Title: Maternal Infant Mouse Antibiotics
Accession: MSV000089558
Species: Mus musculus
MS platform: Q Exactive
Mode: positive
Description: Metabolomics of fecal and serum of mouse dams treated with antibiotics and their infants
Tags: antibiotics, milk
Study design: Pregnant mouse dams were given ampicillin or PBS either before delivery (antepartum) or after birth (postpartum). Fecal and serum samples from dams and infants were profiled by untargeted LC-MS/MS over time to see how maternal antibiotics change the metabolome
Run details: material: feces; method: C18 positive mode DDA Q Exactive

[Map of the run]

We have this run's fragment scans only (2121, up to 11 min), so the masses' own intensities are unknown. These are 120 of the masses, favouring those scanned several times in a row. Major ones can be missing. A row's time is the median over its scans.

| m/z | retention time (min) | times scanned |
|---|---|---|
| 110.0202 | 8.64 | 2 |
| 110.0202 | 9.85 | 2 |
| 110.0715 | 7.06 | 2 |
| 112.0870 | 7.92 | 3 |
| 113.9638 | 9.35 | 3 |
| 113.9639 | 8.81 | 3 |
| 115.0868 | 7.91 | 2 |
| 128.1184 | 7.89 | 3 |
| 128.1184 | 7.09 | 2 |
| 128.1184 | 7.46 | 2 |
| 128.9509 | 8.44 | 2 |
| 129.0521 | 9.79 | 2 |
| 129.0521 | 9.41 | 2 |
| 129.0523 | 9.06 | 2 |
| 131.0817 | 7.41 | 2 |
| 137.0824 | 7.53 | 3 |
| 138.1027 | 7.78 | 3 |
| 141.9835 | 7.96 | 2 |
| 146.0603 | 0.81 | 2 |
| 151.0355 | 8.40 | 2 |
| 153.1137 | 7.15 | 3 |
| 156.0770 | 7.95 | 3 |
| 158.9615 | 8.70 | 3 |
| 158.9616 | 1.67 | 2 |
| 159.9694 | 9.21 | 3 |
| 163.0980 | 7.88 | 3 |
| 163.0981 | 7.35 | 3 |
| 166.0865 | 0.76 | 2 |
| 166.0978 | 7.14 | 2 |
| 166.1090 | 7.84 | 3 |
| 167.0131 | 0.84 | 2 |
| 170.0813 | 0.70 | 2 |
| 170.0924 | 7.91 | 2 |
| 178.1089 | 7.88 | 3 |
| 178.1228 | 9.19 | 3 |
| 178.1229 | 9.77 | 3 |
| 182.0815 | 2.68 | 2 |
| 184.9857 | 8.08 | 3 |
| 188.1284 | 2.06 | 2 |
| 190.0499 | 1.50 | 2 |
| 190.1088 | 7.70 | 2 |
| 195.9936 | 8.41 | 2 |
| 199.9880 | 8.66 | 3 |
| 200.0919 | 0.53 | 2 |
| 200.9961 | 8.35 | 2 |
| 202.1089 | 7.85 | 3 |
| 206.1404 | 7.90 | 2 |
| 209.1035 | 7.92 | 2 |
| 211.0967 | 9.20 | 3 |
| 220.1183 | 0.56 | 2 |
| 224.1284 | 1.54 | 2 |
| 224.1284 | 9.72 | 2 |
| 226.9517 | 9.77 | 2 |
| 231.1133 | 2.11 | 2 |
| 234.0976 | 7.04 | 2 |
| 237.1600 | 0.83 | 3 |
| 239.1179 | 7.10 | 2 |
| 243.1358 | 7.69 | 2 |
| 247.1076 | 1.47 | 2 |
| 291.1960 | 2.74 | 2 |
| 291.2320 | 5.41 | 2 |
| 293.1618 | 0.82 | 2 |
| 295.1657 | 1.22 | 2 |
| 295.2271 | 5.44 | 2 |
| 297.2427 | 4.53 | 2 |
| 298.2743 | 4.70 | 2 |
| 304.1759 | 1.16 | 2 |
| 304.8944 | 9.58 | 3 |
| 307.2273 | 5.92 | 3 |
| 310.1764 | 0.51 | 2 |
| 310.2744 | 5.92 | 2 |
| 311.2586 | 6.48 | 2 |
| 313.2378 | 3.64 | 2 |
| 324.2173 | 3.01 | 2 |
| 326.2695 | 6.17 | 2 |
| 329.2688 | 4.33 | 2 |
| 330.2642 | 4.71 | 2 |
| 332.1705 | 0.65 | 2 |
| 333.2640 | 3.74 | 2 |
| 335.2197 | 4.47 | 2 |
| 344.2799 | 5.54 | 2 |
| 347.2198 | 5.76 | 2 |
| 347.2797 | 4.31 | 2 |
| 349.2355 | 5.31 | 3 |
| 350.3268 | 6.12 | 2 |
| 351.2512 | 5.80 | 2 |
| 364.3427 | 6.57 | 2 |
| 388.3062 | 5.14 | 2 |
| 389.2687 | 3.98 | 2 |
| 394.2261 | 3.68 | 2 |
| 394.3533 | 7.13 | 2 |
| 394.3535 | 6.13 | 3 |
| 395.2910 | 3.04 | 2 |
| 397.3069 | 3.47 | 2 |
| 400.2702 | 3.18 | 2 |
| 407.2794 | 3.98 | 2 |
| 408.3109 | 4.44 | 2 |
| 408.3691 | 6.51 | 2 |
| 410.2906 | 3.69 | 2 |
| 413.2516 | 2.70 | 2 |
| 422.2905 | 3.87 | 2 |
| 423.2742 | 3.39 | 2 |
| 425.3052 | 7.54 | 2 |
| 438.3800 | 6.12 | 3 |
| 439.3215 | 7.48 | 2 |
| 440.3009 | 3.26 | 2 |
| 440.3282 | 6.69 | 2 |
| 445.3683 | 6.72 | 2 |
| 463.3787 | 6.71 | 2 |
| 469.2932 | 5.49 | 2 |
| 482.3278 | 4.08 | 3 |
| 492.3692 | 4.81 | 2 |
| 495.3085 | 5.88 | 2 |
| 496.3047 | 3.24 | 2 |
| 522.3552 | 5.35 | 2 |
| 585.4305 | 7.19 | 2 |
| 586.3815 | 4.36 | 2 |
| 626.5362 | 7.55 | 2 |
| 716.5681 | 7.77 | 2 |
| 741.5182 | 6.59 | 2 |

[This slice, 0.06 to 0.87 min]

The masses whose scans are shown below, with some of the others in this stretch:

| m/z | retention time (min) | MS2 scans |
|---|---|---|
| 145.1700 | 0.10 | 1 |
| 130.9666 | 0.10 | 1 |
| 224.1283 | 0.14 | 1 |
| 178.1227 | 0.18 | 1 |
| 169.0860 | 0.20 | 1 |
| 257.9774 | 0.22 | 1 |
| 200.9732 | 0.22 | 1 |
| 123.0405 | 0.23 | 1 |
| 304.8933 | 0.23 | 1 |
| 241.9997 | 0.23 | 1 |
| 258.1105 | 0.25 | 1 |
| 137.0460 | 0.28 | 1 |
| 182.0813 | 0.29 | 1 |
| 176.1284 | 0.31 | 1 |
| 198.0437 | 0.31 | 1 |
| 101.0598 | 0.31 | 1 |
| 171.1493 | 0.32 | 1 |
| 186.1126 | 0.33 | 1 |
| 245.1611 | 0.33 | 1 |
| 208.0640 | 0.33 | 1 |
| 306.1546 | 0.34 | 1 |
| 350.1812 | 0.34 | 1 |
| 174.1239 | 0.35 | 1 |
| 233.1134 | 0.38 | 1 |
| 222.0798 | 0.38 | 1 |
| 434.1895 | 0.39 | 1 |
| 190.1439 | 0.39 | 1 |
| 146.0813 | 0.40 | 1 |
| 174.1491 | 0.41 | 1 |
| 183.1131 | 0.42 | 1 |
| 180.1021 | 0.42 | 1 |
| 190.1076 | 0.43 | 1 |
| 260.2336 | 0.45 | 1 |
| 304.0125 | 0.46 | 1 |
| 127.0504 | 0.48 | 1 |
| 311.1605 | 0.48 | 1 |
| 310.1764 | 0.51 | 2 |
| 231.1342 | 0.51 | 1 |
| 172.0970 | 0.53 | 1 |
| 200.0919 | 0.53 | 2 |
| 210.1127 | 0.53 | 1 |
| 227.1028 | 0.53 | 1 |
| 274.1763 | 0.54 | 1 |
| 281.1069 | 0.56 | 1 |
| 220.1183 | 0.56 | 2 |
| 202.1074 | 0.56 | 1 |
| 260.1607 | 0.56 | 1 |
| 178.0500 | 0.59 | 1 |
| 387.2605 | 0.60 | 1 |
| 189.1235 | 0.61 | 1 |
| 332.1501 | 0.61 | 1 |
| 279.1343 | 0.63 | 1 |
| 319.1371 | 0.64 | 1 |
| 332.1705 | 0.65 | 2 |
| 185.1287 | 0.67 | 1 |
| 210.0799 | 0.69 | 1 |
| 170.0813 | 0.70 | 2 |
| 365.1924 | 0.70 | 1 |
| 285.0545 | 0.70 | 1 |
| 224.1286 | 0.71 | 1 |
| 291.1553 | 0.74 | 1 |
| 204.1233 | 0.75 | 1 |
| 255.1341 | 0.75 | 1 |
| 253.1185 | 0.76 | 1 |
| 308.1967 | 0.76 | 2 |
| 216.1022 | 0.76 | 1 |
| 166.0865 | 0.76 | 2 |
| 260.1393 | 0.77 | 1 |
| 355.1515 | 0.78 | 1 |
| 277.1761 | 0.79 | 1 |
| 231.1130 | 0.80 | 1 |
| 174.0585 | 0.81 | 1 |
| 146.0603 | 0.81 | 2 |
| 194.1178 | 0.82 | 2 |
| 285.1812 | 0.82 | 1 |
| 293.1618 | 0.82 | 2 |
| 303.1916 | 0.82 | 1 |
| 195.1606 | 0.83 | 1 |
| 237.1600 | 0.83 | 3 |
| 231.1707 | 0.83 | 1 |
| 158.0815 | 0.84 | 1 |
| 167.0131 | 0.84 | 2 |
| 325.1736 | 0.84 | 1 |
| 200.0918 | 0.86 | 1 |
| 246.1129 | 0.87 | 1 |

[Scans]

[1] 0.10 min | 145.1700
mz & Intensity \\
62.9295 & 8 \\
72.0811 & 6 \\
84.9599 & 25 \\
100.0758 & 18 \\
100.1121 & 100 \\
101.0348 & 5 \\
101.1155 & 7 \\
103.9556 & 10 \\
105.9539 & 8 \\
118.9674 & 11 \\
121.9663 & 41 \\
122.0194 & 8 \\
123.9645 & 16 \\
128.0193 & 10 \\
Ion C8H21N2+, likely [M+H]+ of C8H20N2; structure open. Much of the strong signal is not assigned to this ion.

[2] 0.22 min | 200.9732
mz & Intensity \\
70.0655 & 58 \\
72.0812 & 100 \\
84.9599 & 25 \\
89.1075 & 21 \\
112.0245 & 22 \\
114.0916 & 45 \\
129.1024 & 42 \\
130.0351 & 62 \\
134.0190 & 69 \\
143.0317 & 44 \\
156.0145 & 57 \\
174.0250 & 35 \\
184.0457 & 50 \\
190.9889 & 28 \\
Unknown.

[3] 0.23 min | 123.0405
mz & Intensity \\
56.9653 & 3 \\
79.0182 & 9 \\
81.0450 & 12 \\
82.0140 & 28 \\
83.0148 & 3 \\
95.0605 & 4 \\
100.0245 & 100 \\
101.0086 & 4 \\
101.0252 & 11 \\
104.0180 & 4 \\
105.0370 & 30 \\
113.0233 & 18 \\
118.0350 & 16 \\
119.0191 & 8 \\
Probably not a sample metabolite as such: magnesium adduct ion, MgC4H7N2O+.

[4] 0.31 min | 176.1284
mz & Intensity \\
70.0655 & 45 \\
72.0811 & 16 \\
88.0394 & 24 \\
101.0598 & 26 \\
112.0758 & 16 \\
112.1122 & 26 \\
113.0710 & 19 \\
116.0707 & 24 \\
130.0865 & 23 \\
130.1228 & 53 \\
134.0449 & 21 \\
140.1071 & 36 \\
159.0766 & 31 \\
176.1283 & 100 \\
Ion C8H18NO3+, likely [M+H]+ of C8H17NO3; structure open.
Candidates for C8H17NO3 [M+H]+, with the chance of each:
5-(2-hydroxypropylamino)pentanoic acid, CC(O)CNCCCCC(=O)O (0.24)
5-(3-hydroxypropylamino)pentanoic acid, O=C(O)CCCCNCCCO (0.04)
something else (0.72)
Peak formulas, by exact mass:
70.0655 C4H8N+ (loss of C4H10O3)
72.0811 C4H10N+ (loss of C4H8O3)
88.0394 C3H6NO2+ (loss of C5H12O)
101.0598 C5H9O2+ (loss of C3H9NO)
112.0758 C6H10NO+
112.1122 C7H14N+ (loss of CH2O2 + H2O)
116.0707 C5H10NO2+ (loss of C3H8O)
130.0865 C6H12NO2+ (loss of C2H6O)
130.1228 C7H16NO+ (loss of CH2O2)
140.1071 C8H14NO+ (loss of 2 H2O)
176.1283 precursor

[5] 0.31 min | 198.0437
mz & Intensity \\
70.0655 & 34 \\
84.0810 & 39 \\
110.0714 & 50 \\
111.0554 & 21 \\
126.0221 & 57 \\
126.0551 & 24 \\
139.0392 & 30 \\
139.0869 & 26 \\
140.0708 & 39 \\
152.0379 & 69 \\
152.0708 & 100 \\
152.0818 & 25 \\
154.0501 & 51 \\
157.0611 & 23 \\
Losses from the precursor: CH2O2 to 152.0379. Small ions: 111.0554 C5H7N2O+, 110.0714 C5H8N3+, 70.0655 C4H8N+. Possible markers: 110.0714 (histidine immonium), 70.0655 (proline immonium).

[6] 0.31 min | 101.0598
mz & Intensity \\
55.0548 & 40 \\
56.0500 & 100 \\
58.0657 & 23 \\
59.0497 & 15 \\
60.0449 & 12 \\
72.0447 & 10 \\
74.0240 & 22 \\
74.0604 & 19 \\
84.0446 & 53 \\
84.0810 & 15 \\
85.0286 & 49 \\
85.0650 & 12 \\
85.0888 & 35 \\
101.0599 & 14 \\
Losses from the precursor: C2H2O to 59.0497, CH2O2 to 55.0548. Small ions: 85.0650 C5H9O+, 85.0286 C4H5O2+, 72.0447 C3H6NO+, 60.0449 C2H6NO+, 59.0497 C3H7O+, 56.0500 C3H6N+, 55.0548 C4H7+.

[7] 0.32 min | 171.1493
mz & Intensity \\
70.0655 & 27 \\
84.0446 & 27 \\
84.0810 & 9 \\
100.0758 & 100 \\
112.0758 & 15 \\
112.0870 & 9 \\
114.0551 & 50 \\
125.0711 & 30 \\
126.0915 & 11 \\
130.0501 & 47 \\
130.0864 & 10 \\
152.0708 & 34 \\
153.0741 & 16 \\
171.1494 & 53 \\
Ion C9H19N2O+, likely [M+H]+ of C9H18N2O; structure open. This scan alone may not settle the call.
Peak formulas, by exact mass:
70.0655 C4H8N+ (loss of C5H11NO)
84.0446 C4H6NO+ (loss of C5H13N)
84.0810 C5H10N+ (loss of C4H9NO)
100.0758 C5H10NO+ (loss of C4H9N)
112.0758 C6H10NO+ (loss of C3H9N)
126.0915 C7H12NO+ (loss of C2H7N)
171.1494 precursor

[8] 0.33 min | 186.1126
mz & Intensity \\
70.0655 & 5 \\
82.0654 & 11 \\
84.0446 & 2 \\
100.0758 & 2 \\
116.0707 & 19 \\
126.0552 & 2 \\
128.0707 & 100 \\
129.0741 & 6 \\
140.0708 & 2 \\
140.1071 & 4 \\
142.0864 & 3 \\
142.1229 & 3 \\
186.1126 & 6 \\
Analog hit: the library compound | CCC(C)C(NC(C)CC(C)=O)C(=O)O | [M+H]+ | delta -30.0470 | -C2H6. 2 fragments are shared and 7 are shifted. Formula C9H15NO3, [M+H]+. Treat the relationship as a lead only.
Peak formulas, by exact mass:
70.0655 C4H8N+ (loss of C5H8O3)
82.0654 C5H8N+ (loss of C4H8O3)
84.0446 C4H6NO+ (loss of C5H10O2)
100.0758 C5H10NO+ (loss of C4H6O2)
116.0707 C5H10NO2+ (loss of C4H6O)
126.0552 C6H8NO2+ (loss of C3H8O)
128.0707 C6H10NO2+ (loss of C3H6O)
140.0708 C7H10NO2+ (loss of C2H6O)
140.1071 C8H14NO+ (loss of CH2O2)
142.0864 C7H12NO2+ (loss of C2H4O)
186.1126 precursor

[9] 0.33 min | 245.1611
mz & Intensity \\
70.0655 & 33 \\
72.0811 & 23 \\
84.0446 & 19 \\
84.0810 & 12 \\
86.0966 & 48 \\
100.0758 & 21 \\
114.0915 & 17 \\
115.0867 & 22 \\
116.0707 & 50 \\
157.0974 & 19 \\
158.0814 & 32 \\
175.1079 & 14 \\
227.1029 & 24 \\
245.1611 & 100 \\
Ion C10H21N4O3+, likely [M+H]+ of C10H20N4O3; structure open. Likely class: Carboxylic acids and derivatives.
Candidates for C10H20N4O3 [M+H]+, with the chance of each:
CC(=O)NC(CCCNC(=N)N(C)C)C(=O)O (in silico) (0.10)
CN=C(NC)NCCCC(NC(C)=O)C(=O)O (in silico) (0.04)
something else (0.86)
Peak formulas, by exact mass:
70.0655 C4H8N+ (loss of C6H13N3O3)
72.0811 C4H10N+ (loss of C6H11N3O3)
84.0446 C4H6NO+ (loss of C6H15N3O2)
84.0810 C5H10N+ (loss of C5H11N3O3)
86.0966 C5H12N+ (loss of C5H9N3O3)
100.0758 C5H10NO+ (loss of C5H11N3O2)
114.0915 C6H12NO+ (loss of C4H9N3O2)
115.0867 C5H11N2O+ (loss of C5H10N2O2)
116.0707 C5H10NO2+ (loss of C5H11N3O)
157.0974 C7H13N2O2+ (loss of C3H8N2O)
158.0814 C7H12NO3+ (loss of C3H9N3)
175.1079 C7H15N2O3+ (loss of C3H6N2)
245.1611 precursor

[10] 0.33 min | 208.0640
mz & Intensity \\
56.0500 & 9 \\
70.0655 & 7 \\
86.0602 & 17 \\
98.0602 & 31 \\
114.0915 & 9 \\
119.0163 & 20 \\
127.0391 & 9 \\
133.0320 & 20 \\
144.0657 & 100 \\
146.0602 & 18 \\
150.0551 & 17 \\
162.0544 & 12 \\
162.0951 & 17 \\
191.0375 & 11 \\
Ion C7H14NO4S+, likely [M+H]+ of C7H13NO4S; structure open. Likely class: Carboxylic acids and derivatives.
Peak formulas, by exact mass:
56.0500 C3H6N+ (loss of C4H8O4S)
70.0655 C4H8N+ (loss of C3H6O4S)
86.0602 C4H8NO+ (loss of C3H6O3S)
98.0602 C5H8NO+ (loss of C2H6O3S)
114.0915 C6H12NO+ (loss of CH2O3S)
119.0163 C4H7O2S+ (loss of C3H7NO2)
127.0391 C6H7O3+
133.0320 C5H9O2S+ (loss of C2H5NO2)
144.0657 C6H10NO3+ (loss of CH4OS)
191.0375 C7H11O4S+ (loss of NH3)

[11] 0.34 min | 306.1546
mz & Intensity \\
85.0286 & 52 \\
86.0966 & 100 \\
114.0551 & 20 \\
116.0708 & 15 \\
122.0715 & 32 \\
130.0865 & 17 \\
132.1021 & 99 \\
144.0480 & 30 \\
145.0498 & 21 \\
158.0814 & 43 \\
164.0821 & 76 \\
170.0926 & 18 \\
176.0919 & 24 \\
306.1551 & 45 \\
Ion formula probably C13H24NO7+. This spectrum alone may not be enough to confirm it.
Peak formulas, by exact mass:
85.0286 C4H5O2+
86.0966 C5H12N+
114.0551 C5H8NO2+ (loss of C8H16O5)
116.0708 C5H10NO2+ (loss of C8H14O5)
130.0865 C6H12NO2+ (loss of C7H12O5)
132.1021 C6H14NO2+ (loss of C7H10O5)
145.0498 C6H9O4+ (loss of C7H15NO3)
158.0814 C7H12NO3+ (loss of C6H12O4)
176.0919 C7H14NO4+ (loss of C6H10O3)
306.1551 precursor

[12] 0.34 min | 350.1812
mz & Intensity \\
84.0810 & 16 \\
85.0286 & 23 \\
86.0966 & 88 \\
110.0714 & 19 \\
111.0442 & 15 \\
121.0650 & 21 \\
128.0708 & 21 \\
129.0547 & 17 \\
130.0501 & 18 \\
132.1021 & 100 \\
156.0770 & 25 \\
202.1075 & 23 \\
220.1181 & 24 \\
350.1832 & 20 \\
Candidate ion formulas, none certain: C15H28NO8+, score 0.66. If C15H28NO8+: assigned product ions: 220.1181 C9H18NO5+, 202.1075 C9H16NO4+, 129.0547 C6H9O3+, 121.0650 C8H9O+, 111.0442 C6H7O2+, 85.0286 C4H5O2+.

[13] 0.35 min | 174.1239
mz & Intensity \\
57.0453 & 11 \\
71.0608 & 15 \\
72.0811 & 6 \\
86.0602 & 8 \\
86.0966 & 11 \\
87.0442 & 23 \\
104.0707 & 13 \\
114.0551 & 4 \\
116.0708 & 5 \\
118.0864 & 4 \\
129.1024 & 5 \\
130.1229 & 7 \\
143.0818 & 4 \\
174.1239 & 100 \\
Ion C7H16N3O2+, likely [M+H]+ of C7H15N3O2; structure open. Likely class: Carboxylic acids and derivatives.
Candidates for C7H15N3O2 [M+H]+, with the chance of each:
CN=C(NC)NCCCC(=O)O (in silico) (0.22)
something else (0.78)
Peak formulas, by exact mass:
57.0453 C2H5N2+ (loss of C5H11NO2)
71.0608 C3H7N2+ (loss of C4H9NO2)
72.0811 C4H10N+ (loss of C3H6N2O2)
86.0602 C4H8NO+ (loss of C3H8N2O)
86.0966 C5H12N+ (loss of C2H4N2O2)
87.0442 C4H7O2+ (loss of C3H9N3)
104.0707 C4H10NO2+ (loss of C3H6N2)
114.0551 C5H8NO2+ (loss of C2H8N2)
116.0708 C5H10NO2+ (loss of C2H6N2)
118.0864 C5H12NO2+ (loss of C2H4N2)
129.1024 C6H13N2O+ (loss of CH3NO)
143.0818 C6H11N2O2+ (loss of CH5N)
174.1239 precursor

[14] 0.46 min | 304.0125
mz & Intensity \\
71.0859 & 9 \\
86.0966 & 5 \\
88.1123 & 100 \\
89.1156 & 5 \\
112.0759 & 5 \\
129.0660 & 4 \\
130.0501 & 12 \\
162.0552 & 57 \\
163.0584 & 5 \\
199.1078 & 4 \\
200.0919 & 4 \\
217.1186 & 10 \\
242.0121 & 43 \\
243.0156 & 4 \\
Small ions: 130.0501 C5H8NO3+, 88.1123 C5H14N+, 71.0859 C5H11+.

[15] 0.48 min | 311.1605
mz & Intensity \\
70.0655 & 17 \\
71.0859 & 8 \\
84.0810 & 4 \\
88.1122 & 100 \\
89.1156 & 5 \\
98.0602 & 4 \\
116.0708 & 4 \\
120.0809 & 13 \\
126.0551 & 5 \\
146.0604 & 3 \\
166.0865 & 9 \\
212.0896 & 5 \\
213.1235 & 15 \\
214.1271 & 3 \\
Ion C15H23N2O5+, likely [M+H]+ of C15H22N2O5; structure open.
Candidates for C15H22N2O5 [M+H]+, with the chance of each:
NCCCCC(NC(Cc1ccc(O)cc1)C(=O)O)C(=O)O (0.40)
NC(CCCCNC(Cc1ccc(O)cc1)C(=O)O)C(=O)O (0.23)
something else (0.37)
Peak formulas, by exact mass:
70.0655 C4H8N+
71.0859 C5H11+
88.1122 C5H14N+
98.0602 C5H8NO+
116.0708 C5H10NO2+ (loss of C10H13NO3)
120.0809 C8H10N+ (loss of C7H13NO5)
126.0551 C6H8NO2+ (loss of C9H15NO3)
166.0865 C9H12NO2+ (loss of C6H11NO3)
213.1235 C10H17N2O3+ (loss of C5H6O2)

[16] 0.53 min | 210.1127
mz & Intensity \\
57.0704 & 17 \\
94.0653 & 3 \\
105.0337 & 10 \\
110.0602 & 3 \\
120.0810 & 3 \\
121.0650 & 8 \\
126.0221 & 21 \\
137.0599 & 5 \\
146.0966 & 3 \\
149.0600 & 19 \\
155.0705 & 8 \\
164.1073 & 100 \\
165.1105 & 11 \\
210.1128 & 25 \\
[M+H]+ of C11H15NO3, probably 2-(2-hydroxyethylamino)-3-phenylpropanoic acid, O=C(O)C(Cc1ccccc1)NCCO. Likely class: Carboxylic acids and derivatives.
Candidates for C11H15NO3 [M+H]+, with the chance of each:
2-(2-hydroxyethylamino)-3-phenylpropanoic acid, O=C(O)C(Cc1ccccc1)NCCO (0.71)
something else (0.29)
Peak formulas, by exact mass:
57.0704 C4H9+ (loss of C7H7NO3)
105.0337 C7H5O+ (loss of C4H11NO2)
121.0650 C8H9O+ (loss of C3H7NO2)
137.0599 C8H9O2+ (loss of C3H7NO)
149.0600 C9H9O2+ (piece *C(Cc1ccccc1)C(=O)O)
155.0705 C8H11O3+ (loss of C3H5N)
164.1073 C10H14NO+ (loss of CH2O2)
210.1128 precursor

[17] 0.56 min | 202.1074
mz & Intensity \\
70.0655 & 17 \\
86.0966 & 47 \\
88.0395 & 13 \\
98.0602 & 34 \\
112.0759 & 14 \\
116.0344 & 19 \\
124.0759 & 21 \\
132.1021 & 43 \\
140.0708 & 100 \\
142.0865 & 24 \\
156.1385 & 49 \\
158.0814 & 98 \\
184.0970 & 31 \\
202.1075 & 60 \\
Losses from the precursor: H2O to 184.0970, C2H4O2 to 142.0865, C5H8O4 to 70.0655. Small ions: 158.0814 C7H12NO3+, 142.0865 C7H12NO2+, 140.0708 C7H10NO2+, 132.1021 C6H14NO2+, 124.0759 C7H10NO+, 116.0344 C4H6NO3+, 112.0759 C6H10NO+, 98.0602 C5H8NO+, 88.0395 C3H6NO2+, 86.0966 C5H12N+, 70.0655 C4H8N+. Possible markers: 86.0966 (leucine or isoleucine immonium), 70.0655 (proline immonium).

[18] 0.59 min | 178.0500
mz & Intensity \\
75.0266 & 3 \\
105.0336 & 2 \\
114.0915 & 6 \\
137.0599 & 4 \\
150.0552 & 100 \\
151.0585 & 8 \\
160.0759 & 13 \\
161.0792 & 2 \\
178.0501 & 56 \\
Ion C9H8NO3+, likely [M+H]+ of C9H7NO3; structure open.
Peak formulas, by exact mass:
150.0552 C8H8NO2+ (loss of CO)
178.0501 precursor

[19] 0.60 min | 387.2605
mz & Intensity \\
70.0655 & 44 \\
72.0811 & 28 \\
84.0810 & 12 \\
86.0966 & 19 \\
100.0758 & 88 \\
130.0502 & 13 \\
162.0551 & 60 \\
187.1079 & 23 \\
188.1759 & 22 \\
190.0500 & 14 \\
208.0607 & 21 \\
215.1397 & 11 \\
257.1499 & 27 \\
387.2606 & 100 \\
Ion formula probably C18H35N4O5+.
Peak formulas, by exact mass:
70.0655 C4H8N+
72.0811 C4H10N+
84.0810 C5H10N+
86.0966 C5H12N+
100.0758 C5H10NO+
130.0502 C5H8NO3+
162.0551 C9H8NO2+
187.1079 C8H15N2O3+
188.1759 C9H22N3O+ (loss of C9H13NO4)
190.0500 C10H8NO3+
208.0607 C10H10NO4+
215.1397 C10H19N2O3+ (loss of C8H16N2O2)
257.1499 C12H21N2O4+ (loss of C6H14N2O)
387.2606 precursor

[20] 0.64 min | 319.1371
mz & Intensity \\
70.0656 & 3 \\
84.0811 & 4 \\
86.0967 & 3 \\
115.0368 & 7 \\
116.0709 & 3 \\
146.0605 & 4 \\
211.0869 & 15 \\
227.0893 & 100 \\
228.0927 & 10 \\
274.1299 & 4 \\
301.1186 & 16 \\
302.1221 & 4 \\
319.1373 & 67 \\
Ion C12H24NaO8+, likely [M+Na]+ of C12H24O8; structure open. This scan alone may not settle the call.
Peak formulas, by exact mass:
115.0368 C3H8NaO3+
227.0893 C9H16NaO5+ (loss of C3H8O3)
319.1373 precursor

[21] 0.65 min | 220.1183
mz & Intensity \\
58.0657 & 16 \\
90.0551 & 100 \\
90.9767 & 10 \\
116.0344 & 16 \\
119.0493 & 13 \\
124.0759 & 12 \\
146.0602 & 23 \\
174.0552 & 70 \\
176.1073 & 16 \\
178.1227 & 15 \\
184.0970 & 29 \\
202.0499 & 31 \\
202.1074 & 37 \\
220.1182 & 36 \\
Likely pantothenic acid, CC(C)(CO)C(O)C(=O)NCCC(=O)O or a close isomer (C9H17NO5, [M+H]+).
Candidates for C9H17NO5 [M+H]+, with the chance of each:
pantothenic acid, CC(C)(CO)C(O)C(=O)NCCC(=O)O (0.48)
3-[(2,4-dihydroxy-4-methylpentanoyl)amino]propanoic acid, CC(C)(O)CC(O)C(=O)NCCC(=O)O (0.04)
CC(C)(CO)C(O)C(=O)OCCC(N)=O (0.03)
something else (0.45)
Peak formulas, by exact mass:
58.0657 C3H8N+ (loss of C6H10O5)
90.0551 C3H8NO2+ (loss of C6H10O3)
116.0344 C4H6NO3+ (loss of C5H12O2)
119.0493 C8H7O+
124.0759 C7H10NO+
184.0970 C9H14NO3+ (loss of 2 H2O)
202.1074 C9H16NO4+ (loss of H2O)
220.1182 precursor

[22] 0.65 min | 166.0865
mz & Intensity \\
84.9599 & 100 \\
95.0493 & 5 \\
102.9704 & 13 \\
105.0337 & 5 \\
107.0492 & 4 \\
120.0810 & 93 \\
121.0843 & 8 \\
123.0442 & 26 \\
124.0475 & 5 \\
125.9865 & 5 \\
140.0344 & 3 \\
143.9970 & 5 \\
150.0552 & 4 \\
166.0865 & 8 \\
[M+H]+ of C9H11NO2, probably Phenylalanine, NC(Cc1ccccc1)C(=O)O.
Candidates for C9H11NO2 [M+H]+, with the chance of each:
Phenylalanine, NC(Cc1ccccc1)C(=O)O (0.71)
something else (0.29)
Peak formulas, by exact mass:
95.0493 C6H7O+ (loss of C3H5NO)
105.0337 C7H5O+ (loss of C2H7NO)
120.0810 C8H10N+ phenylalanine immonium
123.0442 C7H7O2+ (loss of C2H5N)
166.0865 precursor

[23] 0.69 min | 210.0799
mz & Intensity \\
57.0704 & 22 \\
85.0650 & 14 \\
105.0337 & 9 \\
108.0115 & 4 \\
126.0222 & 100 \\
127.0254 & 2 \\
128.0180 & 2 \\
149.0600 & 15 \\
Ion C7H16NO4S+, likely [M+H]+ of C7H15NO4S; structure open.
Peak formulas, by exact mass:
57.0704 C4H9+ (loss of C3H7NO4S)
85.0650 C5H9O+ (loss of C2H7NO3S)
105.0337 C7H5O+
126.0222 C2H8NO3S+ (loss of C5H8O)

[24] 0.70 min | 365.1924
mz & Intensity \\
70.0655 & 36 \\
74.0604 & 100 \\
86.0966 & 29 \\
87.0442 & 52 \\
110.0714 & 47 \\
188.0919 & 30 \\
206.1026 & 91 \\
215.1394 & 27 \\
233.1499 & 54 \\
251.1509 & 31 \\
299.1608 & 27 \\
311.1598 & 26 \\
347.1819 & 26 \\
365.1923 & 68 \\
Ion C15H29N2O8+, likely [M+H]+ of C15H28N2O8; structure open.
Peak formulas, by exact mass:
70.0655 C4H8N+
74.0604 C3H8NO+
86.0966 C5H12N+
87.0442 C4H7O2+
188.0919 C8H14NO4+ (loss of C7H15NO4)
206.1026 C8H16NO5+ (loss of C7H13NO3)
215.1394 C10H19N2O3+ (loss of C5H10O5)
233.1499 C10H21N2O4+ (loss of C5H8O4)
299.1608 C14H23N2O5+
311.1598 C15H23N2O5+ (loss of 3 H2O)
347.1819 C15H27N2O7+ (loss of H2O)
365.1923 precursor

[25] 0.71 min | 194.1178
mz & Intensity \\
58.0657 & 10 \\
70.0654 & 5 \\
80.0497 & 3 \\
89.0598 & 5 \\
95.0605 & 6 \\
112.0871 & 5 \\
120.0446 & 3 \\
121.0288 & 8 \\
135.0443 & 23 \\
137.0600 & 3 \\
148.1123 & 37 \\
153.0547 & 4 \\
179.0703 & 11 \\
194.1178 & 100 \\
Ion C11H16NO2+, likely [M+H]+ of C11H15NO2; structure open.
Peak formulas, by exact mass:
58.0657 C3H8N+ (loss of C8H8O2)
70.0654 C4H8N+ (loss of C7H8O2)
80.0497 C5H6N+ (loss of C6H10O2)
120.0446 C7H6NO+ (loss of C4H10O)
121.0288 C7H5O2+ (loss of C4H11N)
135.0443 C8H7O2+ (loss of C3H9N)
137.0600 C8H9O2+ (loss of C3H7N)
148.1123 C10H14N+ (loss of CH2O2)
194.1178 precursor

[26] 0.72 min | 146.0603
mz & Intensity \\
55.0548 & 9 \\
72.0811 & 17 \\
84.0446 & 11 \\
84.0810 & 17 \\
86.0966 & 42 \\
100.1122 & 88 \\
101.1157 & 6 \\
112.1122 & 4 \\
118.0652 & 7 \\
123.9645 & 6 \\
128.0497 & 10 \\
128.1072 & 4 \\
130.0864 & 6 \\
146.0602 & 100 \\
The ion is C9H8NO+. This scan alone may not settle the call. Much of the strong signal is not assigned to this ion.

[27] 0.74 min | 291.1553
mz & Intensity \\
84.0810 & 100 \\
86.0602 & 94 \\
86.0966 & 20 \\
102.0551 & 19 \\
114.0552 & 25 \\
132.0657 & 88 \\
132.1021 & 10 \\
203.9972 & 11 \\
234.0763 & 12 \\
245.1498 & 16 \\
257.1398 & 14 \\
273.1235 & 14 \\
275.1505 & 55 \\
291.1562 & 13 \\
Ion C12H23N2O6+, likely [M+H]+ of C12H22N2O6; structure open. Likely class: Carboxylic acids and derivatives.
Peak formulas, by exact mass:
84.0810 C5H10N+
86.0602 C4H8NO+
86.0966 C5H12N+
102.0551 C4H8NO2+ (loss of C8H15NO4)
114.0552 C5H8NO2+ (loss of C7H15NO4)
132.0657 C5H10NO3+ (loss of C7H13NO3)
132.1021 C6H14NO2+ (loss of C6H9NO4)
245.1498 C11H21N2O4+ (loss of CH2O2)
291.1562 precursor

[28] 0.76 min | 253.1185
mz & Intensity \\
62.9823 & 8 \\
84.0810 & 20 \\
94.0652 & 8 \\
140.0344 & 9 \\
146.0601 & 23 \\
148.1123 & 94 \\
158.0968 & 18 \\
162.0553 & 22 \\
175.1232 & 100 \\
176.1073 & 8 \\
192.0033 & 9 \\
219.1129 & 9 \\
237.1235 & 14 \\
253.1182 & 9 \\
Ion formula probably C12H17N2O4+.
Peak formulas, by exact mass:
84.0810 C5H10N+ (loss of C7H7NO4)
94.0652 C6H8N+ (loss of C6H9NO4)
140.0344 C6H6NO3+ (loss of C6H11NO)
146.0601 C9H8NO+ (loss of C3H9NO3)
148.1123 C10H14N+ (loss of C2H3NO4)
158.0968 C11H12N+ (loss of CH5NO4)
162.0553 C9H8NO2+ (loss of C3H9NO2)
175.1232 C11H15N2+ (loss of CH2O4)
176.1073 C11H14NO+ (loss of CH3NO3)
253.1182 precursor

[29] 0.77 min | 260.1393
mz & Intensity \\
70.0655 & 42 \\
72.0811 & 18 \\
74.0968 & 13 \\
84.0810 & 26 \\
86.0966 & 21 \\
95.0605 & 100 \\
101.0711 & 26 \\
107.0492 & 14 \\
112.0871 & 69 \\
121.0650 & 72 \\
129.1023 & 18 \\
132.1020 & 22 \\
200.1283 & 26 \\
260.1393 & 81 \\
Ion C14H18N3O2+, likely [M+H]+ of C14H17N3O2; structure open.
Candidates for C14H17N3O2 [M+H]+, with the chance of each:
O=C(CCc1ccccc1O)NCCc1cnc[nH]1 (0.18)
something else (0.82)
Peak formulas, by exact mass:
70.0655 C4H8N+ (loss of C10H10N2O2)
72.0811 C4H10N+ (loss of C10H8N2O2)
74.0968 C4H12N+ (loss of C10H6N2O2)
84.0810 C5H10N+ (loss of C9H8N2O2)
86.0966 C5H12N+ (loss of C9H6N2O2)
95.0605 C5H7N2+ (loss of C9H11NO2)
101.0711 C4H9N2O+ (loss of C10H9NO)
107.0492 C7H7O+ (loss of C7H11N3O)
112.0871 C5H10N3+ (loss of C9H8O2)
121.0650 C8H9O+ (loss of C6H9N3O)
129.1023 C6H13N2O+ (loss of C8H5NO)
132.1020 C6H14NO2+ (loss of C8H4N2)
260.1393 precursor

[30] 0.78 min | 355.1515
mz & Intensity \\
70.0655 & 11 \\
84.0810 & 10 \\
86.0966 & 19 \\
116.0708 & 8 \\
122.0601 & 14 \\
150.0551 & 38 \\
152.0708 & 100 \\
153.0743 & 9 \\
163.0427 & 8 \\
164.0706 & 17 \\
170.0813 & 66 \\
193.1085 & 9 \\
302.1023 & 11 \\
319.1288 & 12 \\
Ion C16H23N2O7+, likely [M+H]+ of C16H22N2O7; structure open.
Peak formulas, by exact mass:
70.0655 C4H8N+
84.0810 C5H10N+
86.0966 C5H12N+
116.0708 C5H10NO2+
122.0601 C7H8NO+
150.0551 C8H8NO2+
152.0708 C8H10NO2+
164.0706 C9H10NO2+ (loss of C7H13NO5)
170.0813 C8H12NO3+ (loss of C8H11NO4)
302.1023 C16H16NO5+ (loss of 2 H2O + NH3)
319.1288 C16H19N2O5+ (loss of 2 H2O)

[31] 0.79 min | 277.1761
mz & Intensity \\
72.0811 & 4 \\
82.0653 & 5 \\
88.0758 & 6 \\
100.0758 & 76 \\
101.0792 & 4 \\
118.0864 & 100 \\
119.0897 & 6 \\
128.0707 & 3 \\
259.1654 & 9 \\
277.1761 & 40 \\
Ion C12H25N2O5+, likely [M+H]+ of C12H24N2O5; structure open. Likely class: Carboxylic acids and derivatives.
Peak formulas, by exact mass:
72.0811 C4H10N+
82.0653 C5H8N+ (loss of C7H17NO5)
88.0758 C4H10NO+ (loss of C8H15NO4)
100.0758 C5H10NO+ (loss of C7H15NO4)
118.0864 C5H12NO2+ (loss of C7H13NO3)
259.1654 C12H23N2O4+ (loss of H2O)
277.1761 precursor

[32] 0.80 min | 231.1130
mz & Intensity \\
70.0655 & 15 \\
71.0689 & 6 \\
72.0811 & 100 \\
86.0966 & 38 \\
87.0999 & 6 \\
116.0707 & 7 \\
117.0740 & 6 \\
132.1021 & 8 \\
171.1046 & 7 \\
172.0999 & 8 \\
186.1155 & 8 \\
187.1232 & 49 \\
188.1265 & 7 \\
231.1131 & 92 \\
The ion is C13H15N2O2+.
Peak formulas, by exact mass:
70.0655 C4H8N+ (loss of C9H7NO2)
72.0811 C4H10N+ (loss of C9H5NO2)
116.0707 C5H10NO2+ (loss of C8H5N)
187.1232 C12H15N2+ (loss of CO2)
231.1131 precursor

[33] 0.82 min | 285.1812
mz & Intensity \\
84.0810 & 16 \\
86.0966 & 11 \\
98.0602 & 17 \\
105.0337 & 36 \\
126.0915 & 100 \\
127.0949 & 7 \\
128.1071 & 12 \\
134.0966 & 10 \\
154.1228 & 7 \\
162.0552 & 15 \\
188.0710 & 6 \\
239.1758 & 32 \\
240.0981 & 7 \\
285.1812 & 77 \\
The ion is C14H25N2O4+.
Peak formulas, by exact mass:
84.0810 C5H10N+
86.0966 C5H12N+ (loss of C9H13NO4)
98.0602 C5H8NO+ (loss of C9H17NO3)
105.0337 C7H5O+
126.0915 C7H12NO+ (loss of C7H13NO3)
128.1071 C7H14NO+ (loss of C7H11NO3)
134.0966 C9H12N+ (loss of C5H13NO4)
154.1228 C9H16NO+ (loss of C5H9NO3)
239.1758 C13H23N2O2+ (loss of CH2O2)
285.1812 precursor

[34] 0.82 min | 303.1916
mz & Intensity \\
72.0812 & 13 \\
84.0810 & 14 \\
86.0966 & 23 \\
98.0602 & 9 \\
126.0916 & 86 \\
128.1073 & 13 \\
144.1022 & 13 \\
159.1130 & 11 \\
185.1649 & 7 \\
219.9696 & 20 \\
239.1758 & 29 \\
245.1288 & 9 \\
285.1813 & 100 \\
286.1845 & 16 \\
Ion C14H27N2O5+, likely [M+H]+ of C14H26N2O5; structure open. Likely class: Carboxylic acids and derivatives.
Peak formulas, by exact mass:
72.0812 C4H10N+
84.0810 C5H10N+
86.0966 C5H12N+
98.0602 C5H8NO+
126.0916 C7H12NO+ (loss of C7H15NO4)
128.1073 C7H14NO+ (loss of C7H13NO4)
144.1022 C7H14NO2+ (loss of C7H13NO3)
159.1130 C7H15N2O2+ (loss of C7H12O3)
185.1649 C10H21N2O+ (loss of C4H6O4)
239.1758 C13H23N2O2+ (loss of CH2O2 + H2O)
285.1813 C14H25N2O4+ (loss of H2O)

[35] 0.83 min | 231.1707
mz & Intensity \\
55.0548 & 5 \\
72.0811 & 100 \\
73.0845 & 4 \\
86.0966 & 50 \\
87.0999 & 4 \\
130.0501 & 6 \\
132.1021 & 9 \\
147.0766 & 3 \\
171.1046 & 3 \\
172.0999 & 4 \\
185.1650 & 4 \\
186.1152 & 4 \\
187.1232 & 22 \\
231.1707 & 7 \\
Level 3: C11H22N2O3 | [M+H]+ | ValylIsoleucine or isomer | CCC(C)C(NC(=O)C(N)C(C)C)C(=O)O. Belongs to Carboxylic acids and derivatives.
Peak formulas, by exact mass:
55.0548 C4H7+ (loss of C7H16N2O3)
72.0811 C4H10N+ (loss of C7H13NO3)
86.0966 C5H12N+ (loss of C6H11NO3)
132.1021 C6H14NO2+ (loss of C5H9NO)
185.1650 C10H21N2O+ (loss of CH2O2)
231.1707 precursor

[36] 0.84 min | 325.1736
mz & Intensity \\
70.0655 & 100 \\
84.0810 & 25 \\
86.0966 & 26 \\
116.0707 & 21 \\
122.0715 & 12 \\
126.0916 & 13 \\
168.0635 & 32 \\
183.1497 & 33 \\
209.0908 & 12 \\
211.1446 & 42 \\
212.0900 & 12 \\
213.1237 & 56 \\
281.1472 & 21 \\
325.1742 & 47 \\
Comes out with scan 34, and the two masses fit one molecule, C14H26N2O5, as [M+H]+ there and [M+Na]+ here. That would make the ion C14H26N2NaO5+.
Peak formulas, by exact mass:
70.0655 C4H8N+
84.0810 C5H10N+
86.0966 C5H12N+
116.0707 C5H10NO2+
126.0916 C7H12NO+ (loss of C7H14NNaO4)
168.0635 C6H11NNaO3+ (loss of C8H15NO2)
183.1497 C10H19N2O+ (loss of C4H7NaO4)
209.0908 C8H14N2NaO3+ (loss of C6H12O2)
211.1446 C11H19N2O2+ (loss of C3H7NaO3)
212.0900 C8H15NNaO4+ (loss of C6H11NO)
213.1237 C10H17N2O3+ (loss of C4H9NaO2)
281.1472 C12H22N2NaO4+ (loss of C2H4O)
325.1742 precursor

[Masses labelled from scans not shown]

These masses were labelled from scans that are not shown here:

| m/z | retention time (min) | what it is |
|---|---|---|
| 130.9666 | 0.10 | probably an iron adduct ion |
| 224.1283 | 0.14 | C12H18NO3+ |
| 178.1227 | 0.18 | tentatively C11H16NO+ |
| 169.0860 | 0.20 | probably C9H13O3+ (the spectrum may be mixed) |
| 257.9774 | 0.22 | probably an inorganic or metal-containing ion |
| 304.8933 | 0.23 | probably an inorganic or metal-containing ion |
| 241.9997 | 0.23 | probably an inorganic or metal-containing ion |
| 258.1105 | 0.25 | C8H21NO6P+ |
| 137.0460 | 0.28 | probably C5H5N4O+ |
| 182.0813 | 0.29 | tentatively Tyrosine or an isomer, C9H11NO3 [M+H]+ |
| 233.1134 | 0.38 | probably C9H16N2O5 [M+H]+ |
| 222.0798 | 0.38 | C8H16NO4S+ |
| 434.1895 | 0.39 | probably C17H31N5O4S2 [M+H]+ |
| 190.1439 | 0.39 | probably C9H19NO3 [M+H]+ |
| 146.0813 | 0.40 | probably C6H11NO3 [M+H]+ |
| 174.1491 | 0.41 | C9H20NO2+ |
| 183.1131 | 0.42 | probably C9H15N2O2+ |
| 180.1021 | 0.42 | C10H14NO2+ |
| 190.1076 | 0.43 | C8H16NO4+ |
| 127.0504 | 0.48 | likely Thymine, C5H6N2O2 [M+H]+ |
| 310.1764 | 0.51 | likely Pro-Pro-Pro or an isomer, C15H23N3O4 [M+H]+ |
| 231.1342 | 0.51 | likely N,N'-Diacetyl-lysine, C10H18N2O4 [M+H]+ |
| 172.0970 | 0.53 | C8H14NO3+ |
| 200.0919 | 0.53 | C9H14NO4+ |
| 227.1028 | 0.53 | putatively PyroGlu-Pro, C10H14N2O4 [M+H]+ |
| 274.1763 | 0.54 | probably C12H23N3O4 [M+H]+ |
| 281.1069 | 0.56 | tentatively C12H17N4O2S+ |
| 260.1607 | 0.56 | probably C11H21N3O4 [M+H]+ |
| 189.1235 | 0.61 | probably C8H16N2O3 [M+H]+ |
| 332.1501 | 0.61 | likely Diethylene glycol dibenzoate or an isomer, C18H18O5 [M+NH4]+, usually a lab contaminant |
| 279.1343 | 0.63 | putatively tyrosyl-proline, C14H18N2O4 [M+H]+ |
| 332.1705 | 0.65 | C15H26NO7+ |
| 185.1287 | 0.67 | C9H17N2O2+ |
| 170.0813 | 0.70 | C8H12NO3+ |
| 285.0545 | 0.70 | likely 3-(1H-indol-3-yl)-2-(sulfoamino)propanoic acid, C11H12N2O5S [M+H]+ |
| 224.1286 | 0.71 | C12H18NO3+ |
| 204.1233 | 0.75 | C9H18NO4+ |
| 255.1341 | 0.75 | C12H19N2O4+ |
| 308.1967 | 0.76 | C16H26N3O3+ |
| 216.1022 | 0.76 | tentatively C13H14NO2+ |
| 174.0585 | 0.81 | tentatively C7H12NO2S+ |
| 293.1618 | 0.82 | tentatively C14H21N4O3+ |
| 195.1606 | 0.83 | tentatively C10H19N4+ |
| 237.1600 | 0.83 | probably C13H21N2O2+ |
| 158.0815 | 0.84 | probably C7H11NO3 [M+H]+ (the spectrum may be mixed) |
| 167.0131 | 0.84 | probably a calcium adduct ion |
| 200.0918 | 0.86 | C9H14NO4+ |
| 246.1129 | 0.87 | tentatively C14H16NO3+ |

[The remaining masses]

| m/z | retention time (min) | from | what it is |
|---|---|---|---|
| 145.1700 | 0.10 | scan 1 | probably C8H20N2 [M+H]+ (the spectrum may be mixed) |
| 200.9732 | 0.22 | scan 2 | not assigned |
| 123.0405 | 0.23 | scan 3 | probably a magnesium adduct ion |
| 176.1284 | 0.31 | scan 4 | probably C8H17NO3 [M+H]+ |
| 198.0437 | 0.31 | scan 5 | not assigned |
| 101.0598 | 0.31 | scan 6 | not assigned |
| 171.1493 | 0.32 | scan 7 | probably C9H18N2O [M+H]+ |
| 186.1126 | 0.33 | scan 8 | probably C9H15NO3 [M+H]+ |
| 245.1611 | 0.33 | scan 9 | probably C10H20N4O3 [M+H]+ |
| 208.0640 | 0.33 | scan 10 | probably C7H13NO4S [M+H]+ |
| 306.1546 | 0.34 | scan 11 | tentatively C13H24NO7+ |
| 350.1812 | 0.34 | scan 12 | not assigned |
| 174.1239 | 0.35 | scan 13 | probably C7H15N3O2 [M+H]+ |
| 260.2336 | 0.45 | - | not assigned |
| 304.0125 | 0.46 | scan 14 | not assigned |
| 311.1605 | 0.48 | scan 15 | probably C15H22N2O5 [M+H]+ |
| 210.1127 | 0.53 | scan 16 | likely 2-(2-hydroxyethylamino)-3-phenylpropanoic acid, C11H15NO3 [M+H]+ |
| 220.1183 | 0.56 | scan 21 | likely pantothenic acid or an isomer, C9H17NO5 [M+H]+ |
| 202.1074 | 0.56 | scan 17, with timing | probably [M+H-H2O]+ of the molecule that gives 220.1183 (likely pantothenic acid or an isomer) |
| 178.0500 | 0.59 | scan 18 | probably C9H7NO3 [M+H]+ |
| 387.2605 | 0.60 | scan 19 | tentatively C18H35N4O5+ |
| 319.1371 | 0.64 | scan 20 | probably C12H24O8 [M+Na]+ |
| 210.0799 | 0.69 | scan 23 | probably C7H15NO4S [M+H]+ |
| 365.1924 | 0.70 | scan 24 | probably C15H28N2O8 [M+H]+ |
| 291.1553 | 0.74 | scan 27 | probably C12H22N2O6 [M+H]+ |
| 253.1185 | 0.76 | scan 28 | tentatively C12H17N2O4+ |
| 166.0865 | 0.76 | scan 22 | likely Phenylalanine, C9H11NO2 [M+H]+ |
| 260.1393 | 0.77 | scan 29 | probably C14H17N3O2 [M+H]+ |
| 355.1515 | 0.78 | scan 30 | probably C16H22N2O7 [M+H]+ |
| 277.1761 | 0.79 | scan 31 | probably C12H24N2O5 [M+H]+ |
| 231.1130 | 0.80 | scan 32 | C13H15N2O2+ |
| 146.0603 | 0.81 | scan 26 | probably C9H8NO+ (the spectrum may be mixed) |
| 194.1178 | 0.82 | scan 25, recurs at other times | probably C11H15NO2 [M+H]+ (perhaps background, or a peak's tail) |
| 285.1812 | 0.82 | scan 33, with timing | probably [M+H-H2O]+ of the molecule that gives 303.1916 (C14H26N2O5) |
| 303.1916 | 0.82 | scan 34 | probably C14H26N2O5 [M+H]+ |
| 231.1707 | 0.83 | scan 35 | tentatively ValylIsoleucine or an isomer, C11H22N2O3 [M+H]+ |
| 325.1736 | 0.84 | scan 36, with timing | probably [M+Na]+ of the molecule that gives 303.1916 (C14H26N2O5) |

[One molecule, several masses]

- At 0.56 min, 2 masses probably come from one molecule, likely pantothenic acid or an isomer (C9H17NO5): 220.1183 [M+H]+ and 202.1074 [M+H-H2O]+.
- At 0.82 min, 3 masses probably come from one molecule, C14H26N2O5: 303.1916 [M+H]+, 325.1736 [M+Na]+ and 285.1812 [M+H-H2O]+.